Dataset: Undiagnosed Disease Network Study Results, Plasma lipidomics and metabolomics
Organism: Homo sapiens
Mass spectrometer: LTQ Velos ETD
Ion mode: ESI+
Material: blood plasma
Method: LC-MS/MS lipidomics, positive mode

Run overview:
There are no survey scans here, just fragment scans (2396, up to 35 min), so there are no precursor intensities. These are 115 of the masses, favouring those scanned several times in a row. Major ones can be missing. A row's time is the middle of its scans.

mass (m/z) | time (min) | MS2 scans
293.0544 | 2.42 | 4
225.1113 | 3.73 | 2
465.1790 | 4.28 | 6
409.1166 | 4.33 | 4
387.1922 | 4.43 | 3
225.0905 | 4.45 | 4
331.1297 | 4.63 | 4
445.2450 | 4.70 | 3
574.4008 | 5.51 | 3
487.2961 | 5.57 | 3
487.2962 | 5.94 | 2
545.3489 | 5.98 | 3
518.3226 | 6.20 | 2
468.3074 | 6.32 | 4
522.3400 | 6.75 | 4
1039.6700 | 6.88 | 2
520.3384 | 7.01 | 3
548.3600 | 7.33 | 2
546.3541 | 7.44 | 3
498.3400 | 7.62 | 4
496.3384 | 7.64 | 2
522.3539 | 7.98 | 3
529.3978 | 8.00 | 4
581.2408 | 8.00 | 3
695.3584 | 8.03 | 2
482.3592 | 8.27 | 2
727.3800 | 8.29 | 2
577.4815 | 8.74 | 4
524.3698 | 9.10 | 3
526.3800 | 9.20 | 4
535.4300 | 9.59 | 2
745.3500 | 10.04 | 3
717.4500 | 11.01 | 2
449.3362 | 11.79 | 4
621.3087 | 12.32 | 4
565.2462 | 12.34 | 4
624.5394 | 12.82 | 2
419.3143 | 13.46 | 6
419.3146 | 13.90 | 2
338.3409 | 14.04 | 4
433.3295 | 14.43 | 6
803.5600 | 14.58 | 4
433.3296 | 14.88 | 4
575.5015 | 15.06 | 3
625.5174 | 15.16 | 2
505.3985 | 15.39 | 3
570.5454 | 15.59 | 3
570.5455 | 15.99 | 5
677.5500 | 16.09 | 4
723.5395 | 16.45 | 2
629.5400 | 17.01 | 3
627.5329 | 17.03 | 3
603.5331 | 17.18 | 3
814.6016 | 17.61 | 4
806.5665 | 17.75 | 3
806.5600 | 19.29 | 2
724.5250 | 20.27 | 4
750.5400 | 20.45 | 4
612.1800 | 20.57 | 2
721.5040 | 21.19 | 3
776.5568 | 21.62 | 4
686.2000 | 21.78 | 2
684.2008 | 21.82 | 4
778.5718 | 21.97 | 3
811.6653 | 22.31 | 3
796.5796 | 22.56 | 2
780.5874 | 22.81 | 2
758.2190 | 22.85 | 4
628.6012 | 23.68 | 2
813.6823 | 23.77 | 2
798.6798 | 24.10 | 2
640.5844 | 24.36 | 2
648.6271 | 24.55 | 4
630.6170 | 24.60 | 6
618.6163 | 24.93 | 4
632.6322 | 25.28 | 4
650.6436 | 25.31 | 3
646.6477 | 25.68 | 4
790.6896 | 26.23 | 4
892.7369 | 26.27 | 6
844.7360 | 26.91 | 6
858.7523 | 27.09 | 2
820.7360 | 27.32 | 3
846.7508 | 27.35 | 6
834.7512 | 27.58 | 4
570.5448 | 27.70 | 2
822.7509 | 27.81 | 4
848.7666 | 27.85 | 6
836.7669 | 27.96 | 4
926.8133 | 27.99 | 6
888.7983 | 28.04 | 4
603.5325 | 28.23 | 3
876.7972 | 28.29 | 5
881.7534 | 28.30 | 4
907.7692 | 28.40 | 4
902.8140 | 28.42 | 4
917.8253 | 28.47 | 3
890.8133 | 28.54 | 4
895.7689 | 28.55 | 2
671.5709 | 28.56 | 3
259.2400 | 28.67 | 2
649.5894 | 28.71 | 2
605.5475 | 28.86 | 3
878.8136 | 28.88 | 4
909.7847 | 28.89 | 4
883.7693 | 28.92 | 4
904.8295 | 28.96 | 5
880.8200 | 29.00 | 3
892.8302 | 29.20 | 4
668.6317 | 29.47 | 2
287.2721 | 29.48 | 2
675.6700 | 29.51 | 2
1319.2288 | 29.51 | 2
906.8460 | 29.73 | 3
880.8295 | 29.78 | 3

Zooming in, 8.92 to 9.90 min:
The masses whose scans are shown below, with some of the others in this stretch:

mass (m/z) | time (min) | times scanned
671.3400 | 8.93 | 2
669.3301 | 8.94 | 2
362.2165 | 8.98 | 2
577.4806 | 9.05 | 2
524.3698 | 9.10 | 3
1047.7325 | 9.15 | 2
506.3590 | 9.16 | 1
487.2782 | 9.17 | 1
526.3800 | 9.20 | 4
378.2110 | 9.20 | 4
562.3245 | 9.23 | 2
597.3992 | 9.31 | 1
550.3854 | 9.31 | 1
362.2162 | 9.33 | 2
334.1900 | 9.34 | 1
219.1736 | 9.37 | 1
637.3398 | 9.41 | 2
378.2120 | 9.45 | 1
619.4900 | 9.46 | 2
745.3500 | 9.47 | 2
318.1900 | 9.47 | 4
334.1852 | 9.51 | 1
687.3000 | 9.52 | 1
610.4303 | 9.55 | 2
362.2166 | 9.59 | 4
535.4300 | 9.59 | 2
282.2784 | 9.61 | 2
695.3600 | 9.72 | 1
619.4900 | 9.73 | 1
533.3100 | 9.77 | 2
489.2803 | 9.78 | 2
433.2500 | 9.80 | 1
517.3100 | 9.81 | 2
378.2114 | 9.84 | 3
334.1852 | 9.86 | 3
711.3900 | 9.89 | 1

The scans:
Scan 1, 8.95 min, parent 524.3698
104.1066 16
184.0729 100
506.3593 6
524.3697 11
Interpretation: Level 3: LPC 18:0 | C26H54NO7P | [M+H]+.
Assigned peaks:
104.1066 C5H14NO+
184.0729 C5H15NO4P+
506.3593 C26H53NO6P+ loss of H2O
524.3697 C26H55NO7P+ precursor

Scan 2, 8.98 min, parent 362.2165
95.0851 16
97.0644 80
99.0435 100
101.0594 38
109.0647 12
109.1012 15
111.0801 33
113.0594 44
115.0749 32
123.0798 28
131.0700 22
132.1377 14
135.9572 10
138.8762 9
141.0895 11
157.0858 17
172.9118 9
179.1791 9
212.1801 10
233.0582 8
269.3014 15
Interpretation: Likely formula C17H28O7 ([M+NH4]+, ion C17H32NO7+).
Assigned peaks:
95.0851 C7H11+
97.0644 C6H9O+
99.0435 C5H7O2+
101.0594 C5H9O2+
109.0647 C7H9O+
109.1012 C8H13+
111.0801 C7H11O+
113.0594 C6H9O2+
115.0749 C6H11O2+
123.0798 C8H11O+
131.0700 C6H11O3+
157.0858 C8H13O3+
179.1791 C13H23+ loss of C4H9NO7

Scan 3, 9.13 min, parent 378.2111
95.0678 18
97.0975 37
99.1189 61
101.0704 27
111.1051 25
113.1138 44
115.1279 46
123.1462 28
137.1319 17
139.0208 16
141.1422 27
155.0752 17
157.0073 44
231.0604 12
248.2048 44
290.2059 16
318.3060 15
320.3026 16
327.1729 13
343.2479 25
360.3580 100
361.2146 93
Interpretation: Small ions: 137.1319 C10H17+, 101.0704 C4H9N2O+.

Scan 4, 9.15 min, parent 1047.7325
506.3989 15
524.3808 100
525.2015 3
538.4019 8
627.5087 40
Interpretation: This mass peaks at the same time as that of scan 1, and the two masses fit one molecule, C26H54NO7P, as [M+H]+ there and [2M+H]+ here. That would make the ion C52H109N2O14P2+.

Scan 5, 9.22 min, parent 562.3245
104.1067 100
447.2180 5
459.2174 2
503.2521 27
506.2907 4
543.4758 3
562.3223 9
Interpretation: Tentatively the lipid LPC 18:0 (C26H54NO7P, [M+K]+).
Assigned peaks:
104.1067 C5H14NO+
503.2521 C23H45KO7P+ loss of C3H9N
562.3223 C26H54KNO7P+ precursor

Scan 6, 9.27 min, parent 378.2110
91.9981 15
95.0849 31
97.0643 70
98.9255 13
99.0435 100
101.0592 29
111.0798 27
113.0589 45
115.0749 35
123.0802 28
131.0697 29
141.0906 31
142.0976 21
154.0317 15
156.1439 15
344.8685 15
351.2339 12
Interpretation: Tentative composition C17H32NO8+. This spectrum alone may not be enough to confirm it.
Assigned peaks:
95.0849 C7H11+
97.0643 C6H9O+
99.0435 C5H7O2+
101.0592 C5H9O2+
111.0798 C7H11O+
113.0589 C6H9O2+
115.0749 C6H11O2+
123.0802 C8H11O+
131.0697 C6H11O3+
141.0906 C8H13O2+

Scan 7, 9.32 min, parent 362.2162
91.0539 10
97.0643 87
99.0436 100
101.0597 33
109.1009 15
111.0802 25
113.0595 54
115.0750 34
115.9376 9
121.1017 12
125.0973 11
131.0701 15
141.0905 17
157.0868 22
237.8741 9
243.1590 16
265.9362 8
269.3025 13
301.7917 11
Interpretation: Likely formula C17H28O7 ([M+NH4]+, ion C17H32NO7+).
Assigned peaks:
91.0539 C7H7+
97.0643 C6H9O+
99.0436 C5H7O2+
101.0597 C5H9O2+
109.1009 C8H13+
111.0802 C7H11O+
113.0595 C6H9O2+
115.0750 C6H11O2+
121.1017 C9H13+
131.0701 C6H11O3+
141.0905 C8H13O2+
243.1590 C13H23O4+ loss of C4H9NO3

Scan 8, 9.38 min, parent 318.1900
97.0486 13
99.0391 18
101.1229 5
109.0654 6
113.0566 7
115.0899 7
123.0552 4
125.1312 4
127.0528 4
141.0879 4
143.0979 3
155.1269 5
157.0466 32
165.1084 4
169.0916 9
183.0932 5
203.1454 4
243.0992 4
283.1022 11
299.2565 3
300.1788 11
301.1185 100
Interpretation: Composition C15H28NO6+; not identified further. A better scan would help confirm this. Much of the strong signal is not assigned to this ion.

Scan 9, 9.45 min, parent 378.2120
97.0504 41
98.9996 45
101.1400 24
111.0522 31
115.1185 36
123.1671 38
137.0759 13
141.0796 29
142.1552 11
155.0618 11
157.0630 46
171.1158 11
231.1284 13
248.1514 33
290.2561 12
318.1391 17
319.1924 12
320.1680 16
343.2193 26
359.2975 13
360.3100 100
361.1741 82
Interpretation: Small ions: 171.1158 C13H15+, 97.0504 C3H5N4+.

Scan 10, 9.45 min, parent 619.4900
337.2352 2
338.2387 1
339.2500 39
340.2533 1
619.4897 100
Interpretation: Tentative composition C36H68NaO6+.
Assigned peaks:
337.2352 C18H34NaO4+
339.2500 C18H36NaO4+
619.4897 C36H68NaO6+ precursor

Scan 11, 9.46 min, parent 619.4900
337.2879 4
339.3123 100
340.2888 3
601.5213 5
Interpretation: Tentative composition C36H68NaO6+. A better scan would help confirm this.

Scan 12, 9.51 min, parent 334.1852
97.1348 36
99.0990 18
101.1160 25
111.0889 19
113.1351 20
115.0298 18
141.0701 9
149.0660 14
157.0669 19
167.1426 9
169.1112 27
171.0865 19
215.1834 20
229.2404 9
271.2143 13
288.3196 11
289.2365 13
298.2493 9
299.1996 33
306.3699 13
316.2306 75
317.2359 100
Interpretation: Small ions: 167.1426 C11H19O+, 141.0701 C11H9+.

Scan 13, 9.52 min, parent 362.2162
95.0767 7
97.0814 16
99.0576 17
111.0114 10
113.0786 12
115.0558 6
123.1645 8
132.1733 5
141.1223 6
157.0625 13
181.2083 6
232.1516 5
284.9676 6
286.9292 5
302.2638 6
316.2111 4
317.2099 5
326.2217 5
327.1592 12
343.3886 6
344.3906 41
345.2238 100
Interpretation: Composition C17H32NO7+; not identified further. A better scan would help confirm this.

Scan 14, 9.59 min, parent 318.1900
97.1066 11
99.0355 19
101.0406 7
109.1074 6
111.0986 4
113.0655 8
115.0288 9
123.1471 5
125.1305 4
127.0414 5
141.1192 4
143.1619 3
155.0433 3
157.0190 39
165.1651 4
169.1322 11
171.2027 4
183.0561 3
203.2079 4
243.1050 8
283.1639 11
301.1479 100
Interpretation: Composition C15H28NO6+; not identified further. A better scan would help confirm this. Much of the strong signal is not assigned to this ion.

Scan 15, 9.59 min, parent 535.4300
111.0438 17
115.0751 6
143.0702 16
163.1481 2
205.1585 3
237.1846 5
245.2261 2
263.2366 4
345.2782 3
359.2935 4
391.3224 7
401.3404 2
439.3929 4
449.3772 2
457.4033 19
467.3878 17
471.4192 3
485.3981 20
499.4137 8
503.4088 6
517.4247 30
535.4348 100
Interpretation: Small ions: 163.1481 C12H19+, 143.0702 C7H11O3+, 115.0751 C6H11O2+, 111.0438 C6H7O2+.

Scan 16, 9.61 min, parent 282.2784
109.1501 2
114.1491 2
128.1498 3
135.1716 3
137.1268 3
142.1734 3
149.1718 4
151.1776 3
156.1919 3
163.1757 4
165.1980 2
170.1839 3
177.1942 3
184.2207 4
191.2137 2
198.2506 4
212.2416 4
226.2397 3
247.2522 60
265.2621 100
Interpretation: Tentative composition C18H36NO+. Much of the strong signal is not assigned to this ion.

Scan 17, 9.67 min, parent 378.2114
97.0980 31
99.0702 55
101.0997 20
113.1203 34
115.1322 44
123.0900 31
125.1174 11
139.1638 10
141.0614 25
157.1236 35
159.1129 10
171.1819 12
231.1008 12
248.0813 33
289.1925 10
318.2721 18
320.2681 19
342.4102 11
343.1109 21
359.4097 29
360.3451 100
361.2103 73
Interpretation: Tentative composition C17H32NO8+. A better scan would help confirm this.

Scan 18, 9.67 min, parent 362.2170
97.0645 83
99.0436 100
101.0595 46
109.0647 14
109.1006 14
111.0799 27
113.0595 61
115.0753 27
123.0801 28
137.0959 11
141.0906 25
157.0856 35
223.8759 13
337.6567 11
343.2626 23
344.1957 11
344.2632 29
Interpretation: Likely formula C17H28O7 ([M+NH4]+, ion C17H32NO7+).
Assigned peaks:
97.0645 C6H9O+
99.0436 C5H7O2+
101.0595 C5H9O2+
109.0647 C7H9O+
109.1006 C8H13+
111.0799 C7H11O+
113.0595 C6H9O2+
115.0753 C6H11O2+
123.0801 C8H11O+
137.0959 C9H13O+
141.0906 C8H13O2+
157.0856 C8H13O3+

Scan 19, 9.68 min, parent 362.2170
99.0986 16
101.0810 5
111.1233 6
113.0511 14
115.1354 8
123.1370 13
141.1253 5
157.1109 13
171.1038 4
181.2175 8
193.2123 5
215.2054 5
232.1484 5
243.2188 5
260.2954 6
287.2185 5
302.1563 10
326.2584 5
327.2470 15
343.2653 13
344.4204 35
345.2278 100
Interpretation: Composition C17H32NO7+; not identified further. A better scan would help confirm this.

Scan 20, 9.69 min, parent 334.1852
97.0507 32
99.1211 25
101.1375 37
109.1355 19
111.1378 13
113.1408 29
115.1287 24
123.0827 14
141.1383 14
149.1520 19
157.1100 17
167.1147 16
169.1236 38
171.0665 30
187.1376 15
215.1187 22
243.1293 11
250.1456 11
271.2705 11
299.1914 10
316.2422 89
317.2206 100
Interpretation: Small ions: 141.1383 C8H17N2+, 97.0507 C3H5N4+.

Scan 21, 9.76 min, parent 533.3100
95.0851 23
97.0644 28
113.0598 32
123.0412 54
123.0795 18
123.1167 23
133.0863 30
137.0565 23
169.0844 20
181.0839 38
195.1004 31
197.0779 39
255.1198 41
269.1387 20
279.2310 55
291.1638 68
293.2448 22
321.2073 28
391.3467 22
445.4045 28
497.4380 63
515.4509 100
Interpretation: Tentative composition C30H45O8+. A better scan would help confirm this.

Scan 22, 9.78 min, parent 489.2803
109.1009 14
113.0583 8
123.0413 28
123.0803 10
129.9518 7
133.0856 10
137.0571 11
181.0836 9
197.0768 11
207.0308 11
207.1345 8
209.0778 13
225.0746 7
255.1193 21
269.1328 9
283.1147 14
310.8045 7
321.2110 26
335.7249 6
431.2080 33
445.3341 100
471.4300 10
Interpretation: Tentative composition C26H42NaO7+. A better scan would help confirm this.

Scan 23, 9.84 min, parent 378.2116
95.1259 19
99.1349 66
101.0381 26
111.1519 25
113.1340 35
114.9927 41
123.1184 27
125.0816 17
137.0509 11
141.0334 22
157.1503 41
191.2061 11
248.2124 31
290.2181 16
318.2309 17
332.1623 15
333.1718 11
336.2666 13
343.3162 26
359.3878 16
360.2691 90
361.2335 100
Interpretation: Tentative composition C17H32NO8+. A better scan would help confirm this.

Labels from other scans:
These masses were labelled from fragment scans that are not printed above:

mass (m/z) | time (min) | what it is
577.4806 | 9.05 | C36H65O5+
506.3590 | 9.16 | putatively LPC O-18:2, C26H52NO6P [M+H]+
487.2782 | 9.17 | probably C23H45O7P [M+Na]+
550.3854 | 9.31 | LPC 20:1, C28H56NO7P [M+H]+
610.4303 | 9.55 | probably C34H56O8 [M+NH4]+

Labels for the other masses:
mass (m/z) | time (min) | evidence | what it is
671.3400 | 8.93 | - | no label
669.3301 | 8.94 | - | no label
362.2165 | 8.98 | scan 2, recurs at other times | probably C17H28O7 [M+NH4]+ (perhaps background, or a peak's tail)
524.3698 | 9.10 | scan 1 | LPC 18:0, C26H54NO7P [M+H]+
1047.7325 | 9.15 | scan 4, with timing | probably [2M+H]+ of the molecule that gives 524.3698 (LPC 18:0)
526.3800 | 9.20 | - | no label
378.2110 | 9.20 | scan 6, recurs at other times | tentatively C17H32NO8+ (perhaps background, or a peak's tail)
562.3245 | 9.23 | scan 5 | tentatively LPC 18:0, C26H54NO7P [M+K]+
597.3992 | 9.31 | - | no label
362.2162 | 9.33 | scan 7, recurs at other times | probably C17H28O7 [M+NH4]+ (perhaps background, or a peak's tail)
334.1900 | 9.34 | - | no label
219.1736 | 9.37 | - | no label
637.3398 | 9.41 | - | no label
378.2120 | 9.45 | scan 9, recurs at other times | no label (perhaps background, or a peak's tail)
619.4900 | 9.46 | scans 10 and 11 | tentatively C36H68NaO6+
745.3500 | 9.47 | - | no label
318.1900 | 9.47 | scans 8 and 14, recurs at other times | probably C15H28NO6+ (the spectrum may be mixed) (perhaps background, or a peak's tail)
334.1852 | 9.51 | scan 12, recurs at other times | no label (perhaps background, or a peak's tail)
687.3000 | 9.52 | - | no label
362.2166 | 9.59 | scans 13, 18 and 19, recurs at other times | probably C17H28O7 [M+NH4]+ (perhaps background, or a peak's tail)
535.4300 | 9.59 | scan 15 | no label
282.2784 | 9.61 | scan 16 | tentatively C18H36NO+ (the spectrum may be mixed)
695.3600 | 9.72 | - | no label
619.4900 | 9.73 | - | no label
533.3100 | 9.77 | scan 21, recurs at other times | tentatively C30H45O8+ (perhaps background, or a peak's tail)
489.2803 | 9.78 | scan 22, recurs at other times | tentatively C26H42NaO7+ (perhaps background, or a peak's tail)
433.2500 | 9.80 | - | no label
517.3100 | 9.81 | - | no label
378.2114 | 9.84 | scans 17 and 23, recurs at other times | tentatively C17H32NO8+ (perhaps background, or a peak's tail)
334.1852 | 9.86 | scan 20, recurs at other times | no label (perhaps background, or a peak's tail)
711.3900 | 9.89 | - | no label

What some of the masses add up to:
- At 9.10 min, 2 masses probably come from one molecule, LPC 18:0 (C26H54NO7P): 524.3698 [M+H]+ and 1047.7325 [2M+H]+.